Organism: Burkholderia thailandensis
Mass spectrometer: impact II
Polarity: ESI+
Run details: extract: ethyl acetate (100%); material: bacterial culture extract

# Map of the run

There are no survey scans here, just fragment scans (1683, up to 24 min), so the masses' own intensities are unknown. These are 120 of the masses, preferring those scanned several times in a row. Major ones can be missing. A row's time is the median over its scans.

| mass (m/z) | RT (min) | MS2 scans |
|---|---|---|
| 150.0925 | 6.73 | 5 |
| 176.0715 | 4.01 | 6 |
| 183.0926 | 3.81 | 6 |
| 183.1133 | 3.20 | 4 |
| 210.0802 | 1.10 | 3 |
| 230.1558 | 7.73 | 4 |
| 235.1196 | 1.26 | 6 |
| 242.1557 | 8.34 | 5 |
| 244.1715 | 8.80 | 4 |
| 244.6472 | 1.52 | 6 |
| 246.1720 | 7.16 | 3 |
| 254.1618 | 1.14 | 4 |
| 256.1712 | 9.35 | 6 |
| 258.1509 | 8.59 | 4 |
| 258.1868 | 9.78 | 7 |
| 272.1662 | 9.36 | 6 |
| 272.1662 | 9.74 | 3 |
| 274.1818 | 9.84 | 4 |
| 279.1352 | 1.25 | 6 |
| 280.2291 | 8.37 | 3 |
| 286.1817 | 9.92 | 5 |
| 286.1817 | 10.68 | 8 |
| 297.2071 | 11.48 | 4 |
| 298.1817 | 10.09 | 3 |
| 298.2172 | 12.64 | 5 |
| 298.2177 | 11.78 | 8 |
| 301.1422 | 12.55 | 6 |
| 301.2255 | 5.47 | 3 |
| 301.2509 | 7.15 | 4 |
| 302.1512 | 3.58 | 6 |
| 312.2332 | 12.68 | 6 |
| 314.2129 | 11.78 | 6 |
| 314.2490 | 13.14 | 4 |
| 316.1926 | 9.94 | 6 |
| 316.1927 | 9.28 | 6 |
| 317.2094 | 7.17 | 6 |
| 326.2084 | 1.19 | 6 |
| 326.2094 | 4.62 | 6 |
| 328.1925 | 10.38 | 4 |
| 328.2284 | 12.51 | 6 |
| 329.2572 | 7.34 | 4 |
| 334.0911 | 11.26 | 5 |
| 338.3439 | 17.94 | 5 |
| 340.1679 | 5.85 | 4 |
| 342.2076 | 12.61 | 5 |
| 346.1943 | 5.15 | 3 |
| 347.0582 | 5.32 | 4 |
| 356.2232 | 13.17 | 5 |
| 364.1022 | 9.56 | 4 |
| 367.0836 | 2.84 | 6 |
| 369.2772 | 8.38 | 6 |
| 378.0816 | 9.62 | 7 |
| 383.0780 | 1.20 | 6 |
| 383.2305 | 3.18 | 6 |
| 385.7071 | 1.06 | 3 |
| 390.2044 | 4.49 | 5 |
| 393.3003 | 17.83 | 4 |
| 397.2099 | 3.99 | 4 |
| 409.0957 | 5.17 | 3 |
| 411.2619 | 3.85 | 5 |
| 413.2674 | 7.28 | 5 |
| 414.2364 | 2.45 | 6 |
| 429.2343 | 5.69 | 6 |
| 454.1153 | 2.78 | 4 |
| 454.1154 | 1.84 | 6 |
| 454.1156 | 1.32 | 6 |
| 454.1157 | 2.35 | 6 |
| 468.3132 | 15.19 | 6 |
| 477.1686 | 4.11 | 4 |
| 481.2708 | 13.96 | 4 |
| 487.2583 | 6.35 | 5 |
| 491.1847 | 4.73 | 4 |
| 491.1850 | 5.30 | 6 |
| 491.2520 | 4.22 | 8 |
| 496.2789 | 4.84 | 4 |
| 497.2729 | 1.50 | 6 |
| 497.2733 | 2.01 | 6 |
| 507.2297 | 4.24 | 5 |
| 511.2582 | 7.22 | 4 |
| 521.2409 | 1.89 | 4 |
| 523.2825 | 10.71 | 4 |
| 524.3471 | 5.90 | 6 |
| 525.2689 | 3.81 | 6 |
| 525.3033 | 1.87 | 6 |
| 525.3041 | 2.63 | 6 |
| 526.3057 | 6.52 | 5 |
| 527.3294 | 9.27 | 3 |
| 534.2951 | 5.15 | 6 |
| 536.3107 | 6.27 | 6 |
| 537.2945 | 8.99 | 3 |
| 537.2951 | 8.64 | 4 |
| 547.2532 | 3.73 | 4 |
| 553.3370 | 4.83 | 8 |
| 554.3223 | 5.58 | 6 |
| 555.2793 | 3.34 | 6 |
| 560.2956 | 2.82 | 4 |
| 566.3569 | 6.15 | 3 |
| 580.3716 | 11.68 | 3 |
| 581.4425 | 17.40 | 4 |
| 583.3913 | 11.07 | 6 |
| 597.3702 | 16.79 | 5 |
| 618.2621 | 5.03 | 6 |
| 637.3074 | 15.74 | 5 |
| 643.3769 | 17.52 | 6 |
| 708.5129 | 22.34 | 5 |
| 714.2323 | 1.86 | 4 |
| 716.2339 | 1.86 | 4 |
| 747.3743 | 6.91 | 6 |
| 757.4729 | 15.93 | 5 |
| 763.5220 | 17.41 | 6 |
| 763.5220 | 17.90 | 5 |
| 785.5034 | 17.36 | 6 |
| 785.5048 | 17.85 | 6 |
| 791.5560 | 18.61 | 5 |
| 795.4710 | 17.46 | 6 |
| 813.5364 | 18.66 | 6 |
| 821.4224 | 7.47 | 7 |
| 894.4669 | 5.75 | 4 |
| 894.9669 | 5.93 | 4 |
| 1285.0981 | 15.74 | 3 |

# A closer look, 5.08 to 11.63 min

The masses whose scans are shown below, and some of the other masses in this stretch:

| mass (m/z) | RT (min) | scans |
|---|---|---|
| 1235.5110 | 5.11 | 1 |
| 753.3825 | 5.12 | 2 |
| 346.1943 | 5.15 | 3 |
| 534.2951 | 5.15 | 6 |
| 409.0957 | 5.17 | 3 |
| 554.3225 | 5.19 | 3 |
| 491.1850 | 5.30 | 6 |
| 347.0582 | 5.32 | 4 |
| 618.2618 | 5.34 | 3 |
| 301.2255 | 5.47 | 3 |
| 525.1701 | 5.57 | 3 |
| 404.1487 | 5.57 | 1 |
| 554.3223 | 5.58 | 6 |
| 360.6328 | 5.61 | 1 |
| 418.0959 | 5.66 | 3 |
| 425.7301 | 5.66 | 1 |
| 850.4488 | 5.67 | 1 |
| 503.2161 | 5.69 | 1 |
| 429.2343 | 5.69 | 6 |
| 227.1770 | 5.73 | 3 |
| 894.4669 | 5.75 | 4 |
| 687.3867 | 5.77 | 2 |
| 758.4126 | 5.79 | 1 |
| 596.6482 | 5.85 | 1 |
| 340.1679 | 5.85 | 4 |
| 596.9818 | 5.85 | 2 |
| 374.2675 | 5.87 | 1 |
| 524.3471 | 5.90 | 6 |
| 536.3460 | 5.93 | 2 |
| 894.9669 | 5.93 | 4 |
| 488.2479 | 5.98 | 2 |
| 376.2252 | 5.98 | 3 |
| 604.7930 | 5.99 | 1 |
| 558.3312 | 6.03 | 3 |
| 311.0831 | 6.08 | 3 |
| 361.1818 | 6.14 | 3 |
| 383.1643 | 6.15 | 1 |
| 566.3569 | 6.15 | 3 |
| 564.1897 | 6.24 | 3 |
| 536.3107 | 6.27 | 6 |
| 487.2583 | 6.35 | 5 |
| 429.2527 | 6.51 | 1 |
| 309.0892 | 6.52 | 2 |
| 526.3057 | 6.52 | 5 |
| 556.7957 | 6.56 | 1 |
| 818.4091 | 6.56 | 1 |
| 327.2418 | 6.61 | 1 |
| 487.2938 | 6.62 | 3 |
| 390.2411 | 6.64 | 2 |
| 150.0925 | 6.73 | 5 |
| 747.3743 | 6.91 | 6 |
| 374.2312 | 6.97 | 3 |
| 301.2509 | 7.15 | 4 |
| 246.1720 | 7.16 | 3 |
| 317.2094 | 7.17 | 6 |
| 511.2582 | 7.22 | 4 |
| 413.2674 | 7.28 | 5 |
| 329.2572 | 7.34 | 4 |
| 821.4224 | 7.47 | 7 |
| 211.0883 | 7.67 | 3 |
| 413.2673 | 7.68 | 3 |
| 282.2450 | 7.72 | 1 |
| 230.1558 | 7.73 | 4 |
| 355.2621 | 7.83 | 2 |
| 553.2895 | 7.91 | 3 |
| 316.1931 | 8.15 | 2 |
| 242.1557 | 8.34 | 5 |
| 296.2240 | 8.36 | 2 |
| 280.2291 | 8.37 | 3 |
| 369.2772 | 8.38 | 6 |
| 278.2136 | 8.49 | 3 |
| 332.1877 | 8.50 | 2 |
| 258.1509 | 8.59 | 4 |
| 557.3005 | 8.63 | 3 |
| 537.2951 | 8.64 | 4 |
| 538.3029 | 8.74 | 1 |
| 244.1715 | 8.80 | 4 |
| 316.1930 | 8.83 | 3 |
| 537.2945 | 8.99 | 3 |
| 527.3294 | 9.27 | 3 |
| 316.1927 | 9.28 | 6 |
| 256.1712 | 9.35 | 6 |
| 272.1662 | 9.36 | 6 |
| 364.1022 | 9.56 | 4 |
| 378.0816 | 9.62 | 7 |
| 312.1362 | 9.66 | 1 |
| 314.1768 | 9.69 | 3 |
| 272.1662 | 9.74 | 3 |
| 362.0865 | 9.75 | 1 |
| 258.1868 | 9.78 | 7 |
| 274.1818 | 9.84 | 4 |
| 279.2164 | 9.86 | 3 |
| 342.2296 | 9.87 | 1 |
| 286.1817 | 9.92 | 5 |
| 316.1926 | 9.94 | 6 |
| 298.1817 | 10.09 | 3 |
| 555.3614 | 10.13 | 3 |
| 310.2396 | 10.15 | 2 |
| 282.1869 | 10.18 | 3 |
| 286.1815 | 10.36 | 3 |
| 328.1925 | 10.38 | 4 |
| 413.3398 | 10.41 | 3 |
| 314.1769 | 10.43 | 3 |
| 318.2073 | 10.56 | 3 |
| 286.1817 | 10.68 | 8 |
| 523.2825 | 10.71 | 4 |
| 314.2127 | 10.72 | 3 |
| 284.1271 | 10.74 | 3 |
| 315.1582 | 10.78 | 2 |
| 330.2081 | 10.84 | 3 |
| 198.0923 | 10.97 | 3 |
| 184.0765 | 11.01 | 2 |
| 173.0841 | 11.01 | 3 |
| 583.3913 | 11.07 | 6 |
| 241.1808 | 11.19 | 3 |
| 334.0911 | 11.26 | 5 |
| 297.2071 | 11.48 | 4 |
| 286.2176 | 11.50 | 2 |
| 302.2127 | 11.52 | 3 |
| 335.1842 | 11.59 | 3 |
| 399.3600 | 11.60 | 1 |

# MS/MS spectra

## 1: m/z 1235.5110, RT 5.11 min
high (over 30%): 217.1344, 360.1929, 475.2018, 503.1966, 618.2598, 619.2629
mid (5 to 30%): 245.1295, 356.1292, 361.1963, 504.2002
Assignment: Tentative composition C58H79N10O16S2+. This ion alone may not settle the call.
Assigned peaks:
- 217.1344: C13H17N2O+

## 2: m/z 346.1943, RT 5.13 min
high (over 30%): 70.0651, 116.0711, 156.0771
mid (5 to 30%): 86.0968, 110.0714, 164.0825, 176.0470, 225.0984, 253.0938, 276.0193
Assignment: By mass alone: 116.0711 C5H10NO2+, 86.0968 C5H12N+, 70.0651 C4H8N+. Possible markers: 86.0968 (leucine or isoleucine immonium), 70.0651 (proline immonium). Candidate ion formulas, none certain: C19H25FN3O2+ 0.15.

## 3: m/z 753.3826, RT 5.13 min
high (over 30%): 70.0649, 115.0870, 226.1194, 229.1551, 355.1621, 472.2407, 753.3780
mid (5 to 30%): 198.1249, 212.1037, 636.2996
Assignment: C33H53N8O12+; most likely C33H52N8O12 as [M+H]+. No structure assigned.
Assigned peaks:
- 753.3780: C33H53N8O12+ precursor
- 229.1551: C11H21N2O3+
- 226.1194: C10H16N3O3+
- 212.1037: C9H14N3O3+
- 198.1249: C9H16N3O2+
- 115.0870: C5H11N2O+
- 70.0649: C4H8N+

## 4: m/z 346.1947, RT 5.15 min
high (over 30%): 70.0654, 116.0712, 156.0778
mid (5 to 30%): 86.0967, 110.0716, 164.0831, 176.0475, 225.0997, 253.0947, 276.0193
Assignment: By mass alone: 116.0712 C5H10NO2+, 86.0967 C5H12N+, 70.0654 C4H8N+. Possible markers: 86.0967 (leucine or isoleucine immonium), 70.0654 (proline immonium).

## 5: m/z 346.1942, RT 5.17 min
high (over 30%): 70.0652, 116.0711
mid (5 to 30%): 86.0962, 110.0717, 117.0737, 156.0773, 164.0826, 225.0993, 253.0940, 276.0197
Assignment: By mass alone: 116.0711 C5H10NO2+, 86.0962 C5H12N+, 70.0652 C4H8N+. Possible markers: 86.0962 (leucine or isoleucine immonium), 70.0652 (proline immonium).

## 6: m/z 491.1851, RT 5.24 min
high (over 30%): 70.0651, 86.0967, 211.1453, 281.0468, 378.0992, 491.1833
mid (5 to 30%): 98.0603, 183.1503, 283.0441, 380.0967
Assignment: By mass alone: 86.0967 C5H12N+, 70.0651 C4H8N+. Possible markers: 86.0967 (leucine or isoleucine immonium), 70.0651 (proline immonium).

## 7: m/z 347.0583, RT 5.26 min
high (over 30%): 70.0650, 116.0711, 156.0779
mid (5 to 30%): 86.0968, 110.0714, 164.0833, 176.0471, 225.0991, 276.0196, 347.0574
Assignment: Tentative composition C14H17Cl2N2O4+. A better scan would help confirm this.
Assigned peaks:
- 347.0574: C14H17Cl2N2O4+ precursor
- 276.0196: C11H12Cl2NO3+
- 225.0991: C11H15NO4+•
- 176.0471: C7H11ClNO2+
- 116.0711: C5H10NO2+
- 86.0968: C5H12N+
- 70.0650: C4H8N+
Structure candidates for C14H16Cl2N2O4 [M+H]+, most likely first:
- CC(N)C(=O)NC1c2cccc(O)c2C(=O)OC1(C)C(Cl)Cl, p=0.15
- not listed, p=0.85

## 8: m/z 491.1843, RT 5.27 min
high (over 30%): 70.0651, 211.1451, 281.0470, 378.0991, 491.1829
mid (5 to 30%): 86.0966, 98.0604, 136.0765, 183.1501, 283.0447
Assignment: By mass alone: 86.0966 C5H12N+, 70.0651 C4H8N+. Possible markers: 86.0966 (leucine or isoleucine immonium), 70.0651 (proline immonium).

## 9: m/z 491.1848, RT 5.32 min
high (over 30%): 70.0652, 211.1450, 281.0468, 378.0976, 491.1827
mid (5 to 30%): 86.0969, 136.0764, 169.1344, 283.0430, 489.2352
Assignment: By mass alone: 86.0969 C5H12N+, 70.0652 C4H8N+. Possible markers: 86.0969 (leucine or isoleucine immonium), 70.0652 (proline immonium).

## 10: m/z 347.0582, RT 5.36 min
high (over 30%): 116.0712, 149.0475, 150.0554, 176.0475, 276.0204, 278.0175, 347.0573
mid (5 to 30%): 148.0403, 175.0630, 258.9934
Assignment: C14H17Cl2N2O4+; most likely C14H16Cl2N2O4 as [M+H]+. No structure assigned. A better scan would help confirm this.
Assigned peaks:
- 347.0573: C14H17Cl2N2O4+ precursor
- 276.0204: C11H12Cl2NO3+
- 258.9934: C11H9Cl2O3+
- 176.0475: C7H11ClNO2+
- 175.0630: C7H12ClN2O+
- 150.0554: C8H8NO2+
- 149.0475: C5H10ClN2O+
- 148.0403: C8H6NO2+
- 116.0712: C5H10NO2+
Structure candidates for C14H16Cl2N2O4 [M+H]+, most likely first:
- CC(N)C(=O)NC1c2cccc(O)c2C(=O)OC1(C)C(Cl)Cl, p=0.17
- not listed, p=0.83

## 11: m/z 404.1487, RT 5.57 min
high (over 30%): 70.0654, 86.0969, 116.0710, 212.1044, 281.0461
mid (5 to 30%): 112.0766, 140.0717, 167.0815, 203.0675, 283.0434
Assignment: By mass alone: 140.0717 C7H10NO2+, 116.0710 C5H10NO2+, 112.0766 C6H10NO+, 86.0969 C5H12N+, 70.0654 C4H8N+. Possible markers: 86.0969 (leucine or isoleucine immonium), 70.0654 (proline immonium). Candidate ion formulas, none certain: C19H22N3O7+ 0.10.

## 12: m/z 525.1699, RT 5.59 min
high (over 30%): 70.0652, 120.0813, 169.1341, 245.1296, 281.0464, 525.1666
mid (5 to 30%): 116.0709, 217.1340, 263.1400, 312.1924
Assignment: By mass alone: 120.0813 C8H10N+, 116.0709 C5H10NO2+, 70.0652 C4H8N+. Possible markers: 120.0813 (phenylalanine immonium), 70.0652 (proline immonium).

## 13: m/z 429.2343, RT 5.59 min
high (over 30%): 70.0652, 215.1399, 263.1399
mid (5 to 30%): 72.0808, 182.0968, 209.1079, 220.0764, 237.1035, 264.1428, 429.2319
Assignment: By mass alone: 72.0808 C4H10N+, 70.0652 C4H8N+. Possible markers: 70.0652 (proline immonium).

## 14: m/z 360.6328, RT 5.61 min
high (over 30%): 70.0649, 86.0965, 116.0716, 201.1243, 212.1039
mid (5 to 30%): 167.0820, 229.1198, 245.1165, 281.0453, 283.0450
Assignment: By mass alone: 116.0716 C5H10NO2+, 86.0965 C5H12N+, 70.0649 C4H8N+. Possible markers: 86.0965 (leucine or isoleucine immonium), 70.0649 (proline immonium).

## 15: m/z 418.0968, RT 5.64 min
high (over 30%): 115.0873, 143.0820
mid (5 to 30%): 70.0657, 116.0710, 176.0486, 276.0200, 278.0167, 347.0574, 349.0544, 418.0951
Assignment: By mass alone: 116.0710 C5H10NO2+, 115.0873 C5H11N2O+, 70.0657 C4H8N+.

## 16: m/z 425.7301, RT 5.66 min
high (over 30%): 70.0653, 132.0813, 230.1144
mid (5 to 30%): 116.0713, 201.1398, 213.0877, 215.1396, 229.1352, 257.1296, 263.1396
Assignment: By mass alone: 132.0813 C9H10N+, 116.0713 C5H10NO2+, 70.0653 C4H8N+. Possible markers: 70.0653 (proline immonium).

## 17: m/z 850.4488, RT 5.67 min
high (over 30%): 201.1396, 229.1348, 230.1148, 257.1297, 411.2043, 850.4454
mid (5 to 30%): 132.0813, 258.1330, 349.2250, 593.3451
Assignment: Tentative composition C42H60N9O10+.
Assigned peaks:
- 850.4454: C42H60N9O10+ precursor
- 257.1297: C15H17N2O2+
- 229.1348: C14H17N2O+
- 201.1396: C13H17N2+
- 132.0813: C9H10N+

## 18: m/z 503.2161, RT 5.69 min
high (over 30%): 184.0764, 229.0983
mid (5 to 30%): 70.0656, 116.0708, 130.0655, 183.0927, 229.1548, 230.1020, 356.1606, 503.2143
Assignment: By mass alone: 130.0655 C9H8N+, 116.0708 C5H10NO2+, 70.0656 C4H8N+. Possible markers: 70.0656 (proline immonium).

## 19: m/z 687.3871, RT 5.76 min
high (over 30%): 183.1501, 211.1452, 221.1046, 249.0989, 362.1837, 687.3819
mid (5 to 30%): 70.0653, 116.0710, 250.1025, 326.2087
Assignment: C33H51N8O8+; most likely C33H50N8O8 as [M+H]+. No structure assigned. Class: Polypeptides.
Assigned peaks:
- 687.3819: C33H51N8O8+ precursor
- 221.1046: C10H13N4O2+
- 211.1452: C11H19N2O2+
- 183.1501: C10H19N2O+
- 116.0710: C5H10NO2+
- 70.0653: C4H8N+
Structure candidates for C33H50N8O8 [M+H]+, most likely first:
- CC(C)CC(NC(=O)C1CCCN1C(=O)C(CC(C)C)NC(=O)C(Cc1cnc[nH]1)NC(=O)C1CCC(=O)N1)C(=O)N1CCCC1C(=O)O (in silico), p=0.07
- CCC(C)C(NC(=O)C1CCCN1C(=O)C(CC(C)C)NC(=O)C(Cc1cnc[nH]1)NC(=O)C1CCC(=O)N1)C(=O)N1CCCC1C(=O)O (in silico), p=0.05
- not listed, p=0.88

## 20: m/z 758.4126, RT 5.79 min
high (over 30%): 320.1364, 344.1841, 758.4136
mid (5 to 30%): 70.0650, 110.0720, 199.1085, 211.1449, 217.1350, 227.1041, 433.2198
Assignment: C37H56N7O10+; most likely C37H55N7O10 as [M+H]+. No structure assigned. A better scan would help confirm this.
Assigned peaks:
- 758.4136: C37H56N7O10+ precursor
- 217.1350: C13H17N2O+
- 211.1449: C11H19N2O2+
- 199.1085: C9H15N2O3+
- 110.0720: C5H8N3+
- 70.0650: C4H8N+
Structure candidates for C37H55N7O10 [M+H]+, most likely first:
- CC(NC(=O)C(N)C(C)C)C(=O)N1CCCC1C(=O)NC(Cc1ccccc1)C(=O)N1CCCC1C(=O)NC(CCC(=O)O)C(=O)NC(C(=O)O)C(C)C (in silico), p=0.13
- not listed, p=0.87

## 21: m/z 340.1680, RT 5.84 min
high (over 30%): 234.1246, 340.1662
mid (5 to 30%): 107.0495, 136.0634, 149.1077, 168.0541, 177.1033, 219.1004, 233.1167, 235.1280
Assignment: C19H22N3O3+; most likely C19H21N3O3 as [M+H]+. No structure assigned. A better scan would help confirm this.
Assigned peaks:
- 340.1662: C19H22N3O3+ precursor
- 234.1246: C12H16N3O2+
- 177.1033: C10H13N2O+
- 168.0541: C7H8N2O3+•
- 149.1077: C9H13N2+
- 136.0634: C7H8N2O+•
- 107.0495: C7H7O+

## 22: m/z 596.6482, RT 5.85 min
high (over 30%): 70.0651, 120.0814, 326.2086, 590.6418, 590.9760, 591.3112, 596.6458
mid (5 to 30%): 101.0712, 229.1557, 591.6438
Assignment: By mass alone: 120.0814 C8H10N+, 101.0712 C4H9N2O+, 70.0651 C4H8N+. Possible markers: 120.0814 (phenylalanine immonium), 70.0651 (proline immonium).

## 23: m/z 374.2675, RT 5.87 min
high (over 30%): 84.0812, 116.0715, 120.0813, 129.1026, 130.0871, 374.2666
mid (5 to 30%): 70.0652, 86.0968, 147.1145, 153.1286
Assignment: C18H36N3O5+; most likely C18H35N3O5 as [M+H]+. No structure assigned.
Assigned peaks:
- 374.2666: C18H36N3O5+ precursor
- 153.1286: C10H17O+
- 130.0871: C6H12NO2+
- 129.1026: C6H13N2O+
- 120.0813: C8H10N+
- 116.0715: C5H10NO2+
- 86.0968: C5H12N+
- 84.0812: C5H10N+
- 70.0652: C4H8N+
Structure candidates for C18H35N3O5 [M+H]+, most likely first:
- CCCCCCCC(O)CC(=O)NCC(=O)NC(CCCCN)C(=O)O (in silico), p=0.19
- not listed, p=0.81

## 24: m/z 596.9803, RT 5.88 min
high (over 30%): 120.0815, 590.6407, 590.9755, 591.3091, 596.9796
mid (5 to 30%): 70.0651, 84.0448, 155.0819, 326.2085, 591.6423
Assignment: By mass alone: 120.0815 C8H10N+, 84.0448 C4H6NO+, 70.0651 C4H8N+. Possible markers: 120.0815 (phenylalanine immonium), 70.0651 (proline immonium).

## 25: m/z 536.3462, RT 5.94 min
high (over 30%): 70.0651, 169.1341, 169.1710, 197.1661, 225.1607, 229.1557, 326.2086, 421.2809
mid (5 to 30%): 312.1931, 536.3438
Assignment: Tentative composition C27H46N5O6+.
Assigned peaks:
- 536.3438: C27H46N5O6+ precursor
- 421.2809: C22H37N4O4+
- 326.2086: C16H28N3O4+
- 312.1931: C15H26N3O4+
- 229.1557: C11H21N2O3+
- 225.1607: C12H21N2O2+
- 197.1661: C11H21N2O+
- 169.1710: C10H21N2+
- 169.1341: C9H17N2O+
- 70.0651: C4H8N+

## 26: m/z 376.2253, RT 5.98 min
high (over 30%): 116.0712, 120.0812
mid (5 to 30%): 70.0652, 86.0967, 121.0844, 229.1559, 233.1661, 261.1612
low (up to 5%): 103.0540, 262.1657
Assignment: Tentatively Leu-Phe-Pro, CC(C)CC(N)C(=O)NC(Cc1ccccc1)C(=O)N1CCCC1C(=O)O or a related isomer (C20H29N3O4, [M+H]+).
Assigned peaks:
- 261.1612: C15H21N2O2+
- 233.1661: C14H21N2O+
- 229.1559: C11H21N2O3+
- 120.0812: C8H10N+
- 116.0712: C5H10NO2+
- 86.0967: C5H12N+
- 70.0652: C4H8N+
Structure candidates for C20H29N3O4 [M+H]+, most likely first:
- Leu-Phe-Pro, CC(C)CC(N)C(=O)NC(Cc1ccccc1)C(=O)N1CCCC1C(=O)O, p=0.25
- Ile-Phe-Pro, CCC(C)C(N)C(=O)NC(Cc1ccccc1)C(=O)N1CCCC1C(=O)O, p=0.09
- Phe-Leu-Pro, CC(C)CC(NC(=O)C(N)Cc1ccccc1)C(=O)N1CCCC1C(=O)O, p=0.04
- Phe-Ile-Pro, CCC(C)C(NC(=O)C(N)Cc1ccccc1)C(=O)N1CCCC1C(=O)O, p=0.04
- not listed, p=0.58

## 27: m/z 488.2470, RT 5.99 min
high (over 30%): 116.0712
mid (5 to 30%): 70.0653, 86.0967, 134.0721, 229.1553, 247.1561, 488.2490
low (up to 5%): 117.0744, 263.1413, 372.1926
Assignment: By mass alone: 116.0712 C5H10NO2+, 86.0967 C5H12N+, 70.0653 C4H8N+. Possible markers: 86.0967 (leucine or isoleucine immonium), 70.0653 (proline immonium).

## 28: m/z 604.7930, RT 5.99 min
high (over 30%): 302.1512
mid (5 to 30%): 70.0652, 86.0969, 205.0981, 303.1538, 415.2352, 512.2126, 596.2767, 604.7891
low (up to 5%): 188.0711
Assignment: By mass alone: 86.0969 C5H12N+, 70.0652 C4H8N+. Possible markers: 70.0652 (proline immonium).

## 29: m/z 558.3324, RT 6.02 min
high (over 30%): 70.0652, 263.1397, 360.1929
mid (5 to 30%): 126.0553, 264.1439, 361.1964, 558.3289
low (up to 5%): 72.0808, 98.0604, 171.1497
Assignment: Tentatively CC(C)C(N)C(=O)NC(C(=O)N1CCCC1C(=O)N1CCCC1C(=O)NC(Cc1ccccc1)C(=O)O)C(C)C or a related isomer (C29H43N5O6, [M+H]+). Class: Polypeptides.
Assigned peaks:
- 558.3289: C29H44N5O6+ precursor
- 360.1929: C19H26N3O4+
- 263.1397: C14H19N2O3+
- 126.0553: C6H8NO2+
- 98.0604: C5H8NO+
- 72.0808: C4H10N+
- 70.0652: C4H8N+

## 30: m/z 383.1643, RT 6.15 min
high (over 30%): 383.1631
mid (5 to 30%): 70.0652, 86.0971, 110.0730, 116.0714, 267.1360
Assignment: C16H28N2NaO5S+; most likely C16H28N2O5S as [M+Na]+. No structure assigned. Class: Fatty Acyls. This ion alone may not settle the call.
Assigned peaks:
- 383.1631: C16H28N2NaO5S+ precursor
- 116.0714: C5H10NO2+
- 86.0971: C5H12N+
- 70.0652: C4H8N+

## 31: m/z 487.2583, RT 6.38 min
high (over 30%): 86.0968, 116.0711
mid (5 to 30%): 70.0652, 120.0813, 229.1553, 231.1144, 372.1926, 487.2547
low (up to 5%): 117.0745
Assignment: C25H35N4O6+; most likely C25H34N4O6 as [M+H]+. No structure assigned. Class: Polypeptides.
Assigned peaks:
- 487.2547: C25H35N4O6+ precursor
- 372.1926: C20H26N3O4+
- 231.1144: C13H15N2O2+
- 229.1553: C11H21N2O3+
- 120.0813: C8H10N+
- 116.0711: C5H10NO2+
- 86.0968: C5H12N+
- 70.0652: C4H8N+
Structure candidates for C25H34N4O6 [M+H]+, most likely first:
- CC(C)CC(NC(=O)C(Cc1ccccc1)NC(=O)C1CCC(=O)N1)C(=O)N1CCCC1C(=O)O (in silico), p=0.09
- CCC(C)C(NC(=O)C(Cc1ccccc1)NC(=O)C1CCC(=O)N1)C(=O)N1CCCC1C(=O)O (in silico), p=0.05
- not listed, p=0.86

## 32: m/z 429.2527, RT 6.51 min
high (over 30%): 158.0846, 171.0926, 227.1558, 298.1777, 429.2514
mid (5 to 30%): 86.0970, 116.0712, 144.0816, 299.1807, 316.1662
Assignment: C23H33N4O4+; most likely C23H32N4O4 as [M+H]+. No structure assigned.
Assigned peaks:
- 429.2514: C23H33N4O4+ precursor
- 316.1662: C17H22N3O3+
- 298.1777: C14H24N3O4+
- 227.1558: C15H19N2+
- 171.0926: C11H11N2+
- 158.0846: C10H10N2+•
- 144.0816: C10H10N+
- 116.0712: C5H10NO2+
- 86.0970: C5H12N+

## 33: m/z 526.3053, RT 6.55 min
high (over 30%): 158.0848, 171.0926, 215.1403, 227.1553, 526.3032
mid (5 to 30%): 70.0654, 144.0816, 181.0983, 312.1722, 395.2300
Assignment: Tentative composition C28H40N5O5+.
Assigned peaks:
- 526.3032: C28H40N5O5+ precursor
- 395.2300: C19H31N4O5+
- 312.1722: C18H22N3O2+
- 227.1553: C15H19N2+
- 215.1403: C10H19N2O3+
- 181.0983: C9H13N2O2+
- 171.0926: C11H11N2+
- 158.0848: C10H10N2+•
- 144.0816: C10H10N+
- 70.0654: C4H8N+
Structure candidates for C28H39N5O5 [M+H]+, most likely first:
- CC(C)CC1NC(C(=O)NCC(=O)N2CCCC2C(=O)NC(C(=O)O)C(C)C)Cc2c[nH]c3cccc1c23 (in silico), p=0.11
- not listed, p=0.89

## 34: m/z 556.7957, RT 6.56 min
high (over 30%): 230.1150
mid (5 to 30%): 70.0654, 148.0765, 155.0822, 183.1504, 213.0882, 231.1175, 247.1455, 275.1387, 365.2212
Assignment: By mass alone: 70.0654 C4H8N+. Possible markers: 70.0654 (proline immonium).

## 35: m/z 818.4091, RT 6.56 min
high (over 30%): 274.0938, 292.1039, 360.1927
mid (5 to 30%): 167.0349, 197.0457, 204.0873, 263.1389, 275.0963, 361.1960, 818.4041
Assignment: Unassigned.

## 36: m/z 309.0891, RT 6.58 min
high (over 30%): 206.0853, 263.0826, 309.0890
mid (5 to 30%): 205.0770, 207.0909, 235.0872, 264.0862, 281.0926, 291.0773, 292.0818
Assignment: Likely Flazin, O=C(O)c1cc2c([nH]c3ccccc32)c(-c2ccc(CO)o2)n1 (C17H12N2O4, [M+H]+). Class: Harmala alkaloids.
Assigned peaks:
- 309.0890: C17H13N2O4+ precursor
- 291.0773: C17H11N2O3+
- 281.0926: C16H13N2O3+
- 263.0826: C16H11N2O2+
- 235.0872: C15H11N2O+
- 206.0853: C14H10N2+•
- 205.0770: C14H9N2+
Structure candidates for C17H12N2O4 [M+H]+, most likely first:
- Flazin, O=C(O)c1cc2c([nH]c3ccccc32)c(-c2ccc(CO)o2)n1, p=0.80
- not listed, p=0.20

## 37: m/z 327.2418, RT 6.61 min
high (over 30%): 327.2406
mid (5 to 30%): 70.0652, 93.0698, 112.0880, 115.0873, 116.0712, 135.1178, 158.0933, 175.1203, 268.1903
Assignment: C16H31N4O3+; most likely C16H30N4O3 as [M+H]+. No structure assigned. Class: Carboxylic acids and derivatives.
Assigned peaks:
- 327.2406: C16H31N4O3+ precursor
- 268.1903: C15H26NO3+
- 175.1203: C6H15N4O2+
- 158.0933: C6H12N3O2+
- 135.1178: C10H15+
- 116.0712: C5H10NO2+
- 115.0873: C5H11N2O+
- 112.0880: C5H10N3+
- 93.0698: C7H9+
- 70.0652: C4H8N+

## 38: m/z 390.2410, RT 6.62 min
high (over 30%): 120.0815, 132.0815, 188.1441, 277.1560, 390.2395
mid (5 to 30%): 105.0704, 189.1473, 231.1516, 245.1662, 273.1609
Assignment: Tentative composition C21H32N3O4+.
Assigned peaks:
- 390.2395: C21H32N3O4+ precursor
- 277.1560: C15H21N2O3+
- 273.1609: C16H21N2O2+
- 245.1662: C15H21N2O+
- 231.1516: C14H19N2O+
- 188.1441: C13H18N+
- 132.0815: C9H10N+
- 120.0815: C8H10N+
- 105.0704: C8H9+

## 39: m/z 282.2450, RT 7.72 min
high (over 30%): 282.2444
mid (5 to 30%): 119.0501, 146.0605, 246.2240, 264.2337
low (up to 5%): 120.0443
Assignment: Tentative composition C17H32NO2+.
Assigned peaks:
- 282.2444: C17H32NO2+ precursor
- 264.2337: C17H30NO+
- 246.2240: C17H28N+
- 119.0501: C8H7O+

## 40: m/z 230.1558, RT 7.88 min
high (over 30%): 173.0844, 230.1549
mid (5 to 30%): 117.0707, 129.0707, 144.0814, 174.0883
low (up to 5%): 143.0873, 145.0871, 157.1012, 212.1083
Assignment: C15H20NO+; most likely C15H19NO as [M+H]+. No structure assigned.
Assigned peaks:
- 230.1549: C15H20NO+ precursor
- 173.0844: C11H11NO+•
- 157.1012: C12H13+
- 144.0814: C10H10N+
- 129.0707: C10H9+
- 117.0707: C9H9+

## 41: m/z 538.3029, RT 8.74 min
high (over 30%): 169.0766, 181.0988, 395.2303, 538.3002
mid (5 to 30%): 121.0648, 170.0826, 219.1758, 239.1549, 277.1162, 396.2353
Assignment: No confident match or formula.

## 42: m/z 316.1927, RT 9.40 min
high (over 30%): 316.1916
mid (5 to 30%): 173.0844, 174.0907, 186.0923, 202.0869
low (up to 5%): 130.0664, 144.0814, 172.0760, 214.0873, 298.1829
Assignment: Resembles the [M+H]+ spectrum of HMHQ (CCCCCCCc1[nH]c2ccccc2c(=O)c1C, m/z 258.1852); the precursor differs by +C2H2O2. Ion C19H26NO3+, neutral C19H25NO3. The scaffold is a hypothesis.
Assigned peaks:
- 316.1916: C19H26NO3+ precursor
- 202.0869: C12H12NO2+
- 186.0923: C12H12NO+
- 174.0907: C11H12NO+
- 173.0844: C11H11NO+•
- 172.0760: C11H10NO+
- 144.0814: C10H10N+
- 130.0664: C9H8N+

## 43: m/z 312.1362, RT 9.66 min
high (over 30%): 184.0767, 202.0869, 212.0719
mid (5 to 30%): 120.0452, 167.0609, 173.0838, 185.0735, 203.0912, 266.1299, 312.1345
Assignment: Mass differences fit CH2O2 to 266.1299. Candidate ion formulas, none certain: C17H18N3O3+ 0.83; C15H23NO4P+ 0.16. Top candidate: [M+H]+ of C17H17N3O3. Assuming C17H18N3O3+: assigned product ions: 266.1299 C16H16N3O+, 212.0719 C13H10NO2+, 202.0869 C12H12NO2+, 184.0767 C12H10NO+, 167.0609 C11H7N2+, 120.0452 C7H6NO+.

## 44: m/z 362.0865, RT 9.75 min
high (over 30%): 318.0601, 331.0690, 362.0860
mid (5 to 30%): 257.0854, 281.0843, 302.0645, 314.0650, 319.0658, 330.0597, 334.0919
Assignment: Tentative composition C21H16NO3S+.
Assigned peaks:
- 362.0860: C21H16NO3S+ precursor
- 334.0919: C20H16NO2S+
- 331.0690: C20H13NO2S+•
- 330.0597: C20H12NO2S+
- 319.0658: C19H13NO2S+•
- 318.0601: C19H12NO2S+
- 314.0650: C20H12NOS+
- 302.0645: C19H12NOS+
- 281.0843: C20H11NO+•
- 257.0854: C18H11NO+•
Structure candidates for C21H15NO3S [M+H]+, most likely first:
- COC(=O)c1cc2c(-c3ccccc3)c(C=O)n(-c3ccccc3)c2s1, p=0.13
- not listed, p=0.87

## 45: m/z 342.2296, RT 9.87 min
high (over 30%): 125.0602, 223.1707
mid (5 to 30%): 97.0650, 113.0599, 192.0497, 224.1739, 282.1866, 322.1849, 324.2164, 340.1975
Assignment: The ion is C18H32NO5+.
Assigned peaks:
- 324.2164: C18H30NO4+
- 223.1707: C14H23O2+
- 125.0602: C7H9O2+
- 113.0599: C6H9O2+
- 97.0650: C6H9O+

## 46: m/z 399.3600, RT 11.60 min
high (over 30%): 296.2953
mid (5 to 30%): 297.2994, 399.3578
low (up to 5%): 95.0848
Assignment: Likely pendecamaine, CCCCCCCCCCCCCCCC(=O)NCCC[N+](C)(C)CC(=O)[O-] or a close isomer (C23H46N2O3, [M+H]+). Class: Carboxylic acids and derivatives.
Assigned peaks:
- 399.3578: C23H47N2O3+ precursor
- 296.2953: C19H38NO+

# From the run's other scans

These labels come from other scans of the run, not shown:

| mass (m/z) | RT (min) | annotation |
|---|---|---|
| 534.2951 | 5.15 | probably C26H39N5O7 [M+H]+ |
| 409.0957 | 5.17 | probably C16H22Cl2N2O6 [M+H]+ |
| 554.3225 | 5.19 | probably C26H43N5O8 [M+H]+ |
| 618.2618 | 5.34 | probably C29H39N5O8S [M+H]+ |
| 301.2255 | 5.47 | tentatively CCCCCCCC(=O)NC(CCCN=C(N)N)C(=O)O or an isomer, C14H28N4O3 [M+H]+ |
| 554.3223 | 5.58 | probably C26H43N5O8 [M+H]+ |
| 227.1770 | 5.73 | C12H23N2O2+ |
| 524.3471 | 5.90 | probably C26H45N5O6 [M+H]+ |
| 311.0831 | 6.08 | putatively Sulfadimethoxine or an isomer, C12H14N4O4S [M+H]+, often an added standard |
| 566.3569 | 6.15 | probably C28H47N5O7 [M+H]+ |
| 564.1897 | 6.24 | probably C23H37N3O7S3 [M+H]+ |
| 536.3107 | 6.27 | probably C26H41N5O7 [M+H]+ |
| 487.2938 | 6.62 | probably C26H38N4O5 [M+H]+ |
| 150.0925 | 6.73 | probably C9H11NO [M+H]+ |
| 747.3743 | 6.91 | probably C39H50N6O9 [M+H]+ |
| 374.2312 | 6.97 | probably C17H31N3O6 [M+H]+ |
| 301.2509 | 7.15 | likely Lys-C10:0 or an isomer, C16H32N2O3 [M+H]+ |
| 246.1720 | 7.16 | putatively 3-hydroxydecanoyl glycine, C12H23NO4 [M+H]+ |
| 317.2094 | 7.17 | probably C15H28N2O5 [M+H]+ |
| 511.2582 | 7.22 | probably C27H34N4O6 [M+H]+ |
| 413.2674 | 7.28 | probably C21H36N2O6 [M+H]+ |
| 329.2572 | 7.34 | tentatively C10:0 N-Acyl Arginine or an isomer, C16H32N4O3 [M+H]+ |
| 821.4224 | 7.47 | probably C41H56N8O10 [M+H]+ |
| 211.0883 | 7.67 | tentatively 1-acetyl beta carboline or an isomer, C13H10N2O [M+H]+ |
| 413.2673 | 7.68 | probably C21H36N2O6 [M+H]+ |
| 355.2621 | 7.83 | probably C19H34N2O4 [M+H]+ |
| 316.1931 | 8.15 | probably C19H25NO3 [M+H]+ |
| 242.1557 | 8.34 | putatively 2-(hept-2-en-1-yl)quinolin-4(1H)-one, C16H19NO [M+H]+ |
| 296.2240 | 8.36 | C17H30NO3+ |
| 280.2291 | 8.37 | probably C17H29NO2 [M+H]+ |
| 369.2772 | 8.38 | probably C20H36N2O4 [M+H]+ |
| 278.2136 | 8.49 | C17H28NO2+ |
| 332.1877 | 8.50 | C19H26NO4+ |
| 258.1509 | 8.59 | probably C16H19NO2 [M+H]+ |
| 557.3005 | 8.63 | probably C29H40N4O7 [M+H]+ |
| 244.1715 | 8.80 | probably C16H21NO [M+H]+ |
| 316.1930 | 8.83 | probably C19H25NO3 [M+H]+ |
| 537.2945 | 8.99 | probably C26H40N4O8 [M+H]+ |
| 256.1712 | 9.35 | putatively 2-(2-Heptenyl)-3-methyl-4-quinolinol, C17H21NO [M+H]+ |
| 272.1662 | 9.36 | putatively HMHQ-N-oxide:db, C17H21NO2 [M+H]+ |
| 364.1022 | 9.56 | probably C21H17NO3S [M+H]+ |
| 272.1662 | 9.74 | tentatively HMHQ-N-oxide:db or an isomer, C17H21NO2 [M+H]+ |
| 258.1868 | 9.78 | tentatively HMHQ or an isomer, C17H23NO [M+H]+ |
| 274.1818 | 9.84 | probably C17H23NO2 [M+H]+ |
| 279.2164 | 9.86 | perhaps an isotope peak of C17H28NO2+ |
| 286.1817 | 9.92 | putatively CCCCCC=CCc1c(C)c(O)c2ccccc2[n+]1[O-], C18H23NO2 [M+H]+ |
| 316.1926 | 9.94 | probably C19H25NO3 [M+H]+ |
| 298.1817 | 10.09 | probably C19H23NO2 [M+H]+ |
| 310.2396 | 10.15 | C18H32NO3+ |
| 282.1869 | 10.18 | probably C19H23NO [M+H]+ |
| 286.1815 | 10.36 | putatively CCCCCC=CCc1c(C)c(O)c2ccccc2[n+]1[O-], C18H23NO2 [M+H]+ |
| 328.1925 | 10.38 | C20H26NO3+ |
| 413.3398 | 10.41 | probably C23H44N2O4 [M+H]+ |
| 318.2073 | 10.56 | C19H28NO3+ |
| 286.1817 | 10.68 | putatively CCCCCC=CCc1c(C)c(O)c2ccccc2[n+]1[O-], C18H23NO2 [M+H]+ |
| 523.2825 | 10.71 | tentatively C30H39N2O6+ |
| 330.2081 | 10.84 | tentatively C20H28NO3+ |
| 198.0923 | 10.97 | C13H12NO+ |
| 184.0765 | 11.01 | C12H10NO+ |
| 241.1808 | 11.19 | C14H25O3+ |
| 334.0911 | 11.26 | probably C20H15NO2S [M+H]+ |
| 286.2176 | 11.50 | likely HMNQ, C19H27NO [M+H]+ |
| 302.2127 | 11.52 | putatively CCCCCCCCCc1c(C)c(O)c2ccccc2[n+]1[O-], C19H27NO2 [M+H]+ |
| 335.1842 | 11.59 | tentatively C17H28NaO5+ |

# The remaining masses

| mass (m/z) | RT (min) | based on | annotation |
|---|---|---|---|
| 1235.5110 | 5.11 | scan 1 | tentatively C58H79N10O16S2+ |
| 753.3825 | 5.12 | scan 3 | probably C33H52N8O12 [M+H]+ |
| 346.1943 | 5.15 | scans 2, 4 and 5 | unknown |
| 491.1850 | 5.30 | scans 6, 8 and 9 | unknown |
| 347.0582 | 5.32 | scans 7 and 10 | probably C14H16Cl2N2O4 [M+H]+ |
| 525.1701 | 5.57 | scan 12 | unknown |
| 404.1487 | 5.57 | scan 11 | unknown |
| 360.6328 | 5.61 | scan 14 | unknown |
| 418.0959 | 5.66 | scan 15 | unknown |
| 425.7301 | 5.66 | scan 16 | unknown |
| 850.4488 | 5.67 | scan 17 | tentatively C42H60N9O10+ |
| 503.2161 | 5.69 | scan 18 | unknown |
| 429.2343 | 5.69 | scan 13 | unknown |
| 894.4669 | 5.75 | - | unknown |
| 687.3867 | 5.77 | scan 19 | probably C33H50N8O8 [M+H]+ |
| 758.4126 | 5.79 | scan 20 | probably C37H55N7O10 [M+H]+ |
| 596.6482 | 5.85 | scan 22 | unknown |
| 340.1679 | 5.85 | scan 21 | probably C19H21N3O3 [M+H]+ |
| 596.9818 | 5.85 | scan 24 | unknown |
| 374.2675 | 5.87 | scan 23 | probably C18H35N3O5 [M+H]+ |
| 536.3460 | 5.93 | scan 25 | tentatively C27H46N5O6+ |
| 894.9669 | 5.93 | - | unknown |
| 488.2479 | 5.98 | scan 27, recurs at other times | unknown (perhaps background, or a peak's tail) |
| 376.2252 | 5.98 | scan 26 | tentatively Leu-Phe-Pro or an isomer, C20H29N3O4 [M+H]+ |
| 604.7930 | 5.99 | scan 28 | unknown |
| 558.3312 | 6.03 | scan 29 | tentatively CC(C)C(N)C(=O)NC(C(=O)N1CCCC1C(=O)N1CCCC1C(=O)NC(Cc1ccccc1)C(=O)O)C(C)C or an isomer, C29H43N5O6 [M+H]+ |
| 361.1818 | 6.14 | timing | probably [M+H]+ of the molecule that gives 383.1643 (C16H28N2O5S) |
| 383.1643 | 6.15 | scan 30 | probably C16H28N2O5S [M+Na]+ |
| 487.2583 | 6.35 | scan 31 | probably C25H34N4O6 [M+H]+ |
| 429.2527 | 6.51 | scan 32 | probably C23H32N4O4 [M+H]+ |
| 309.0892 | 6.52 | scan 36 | likely Flazin, C17H12N2O4 [M+H]+ |
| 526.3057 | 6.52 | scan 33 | tentatively C28H40N5O5+ |
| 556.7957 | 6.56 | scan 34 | unknown |
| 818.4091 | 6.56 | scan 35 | unknown |
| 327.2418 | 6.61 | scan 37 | probably C16H30N4O3 [M+H]+ |
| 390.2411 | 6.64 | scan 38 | tentatively C21H32N3O4+ |
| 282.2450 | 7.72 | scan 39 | tentatively C17H32NO2+ |
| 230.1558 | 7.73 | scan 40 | probably C15H19NO [M+H]+ |
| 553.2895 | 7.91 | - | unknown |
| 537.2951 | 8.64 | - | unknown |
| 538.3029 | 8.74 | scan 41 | unknown |
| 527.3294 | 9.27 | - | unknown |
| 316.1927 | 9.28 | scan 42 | probably C19H25NO3 [M+H]+ |
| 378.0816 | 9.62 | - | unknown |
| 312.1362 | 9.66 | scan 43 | unknown |
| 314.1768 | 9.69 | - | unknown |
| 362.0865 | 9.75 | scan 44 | tentatively C21H16NO3S+ |
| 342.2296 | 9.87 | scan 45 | C18H32NO5+ |
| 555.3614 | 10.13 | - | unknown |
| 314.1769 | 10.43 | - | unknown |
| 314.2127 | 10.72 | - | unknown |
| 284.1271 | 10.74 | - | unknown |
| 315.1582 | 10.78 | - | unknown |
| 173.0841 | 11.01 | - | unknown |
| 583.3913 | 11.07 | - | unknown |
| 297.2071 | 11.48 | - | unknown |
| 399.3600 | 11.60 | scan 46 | likely pendecamaine or an isomer, C23H46N2O3 [M+H]+, usually a lab contaminant |

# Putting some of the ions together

- At 6.15 min, 2 masses probably come from one molecule, C16H28N2O5S: 383.1643 [M+Na]+ and 361.1818 [M+H]+.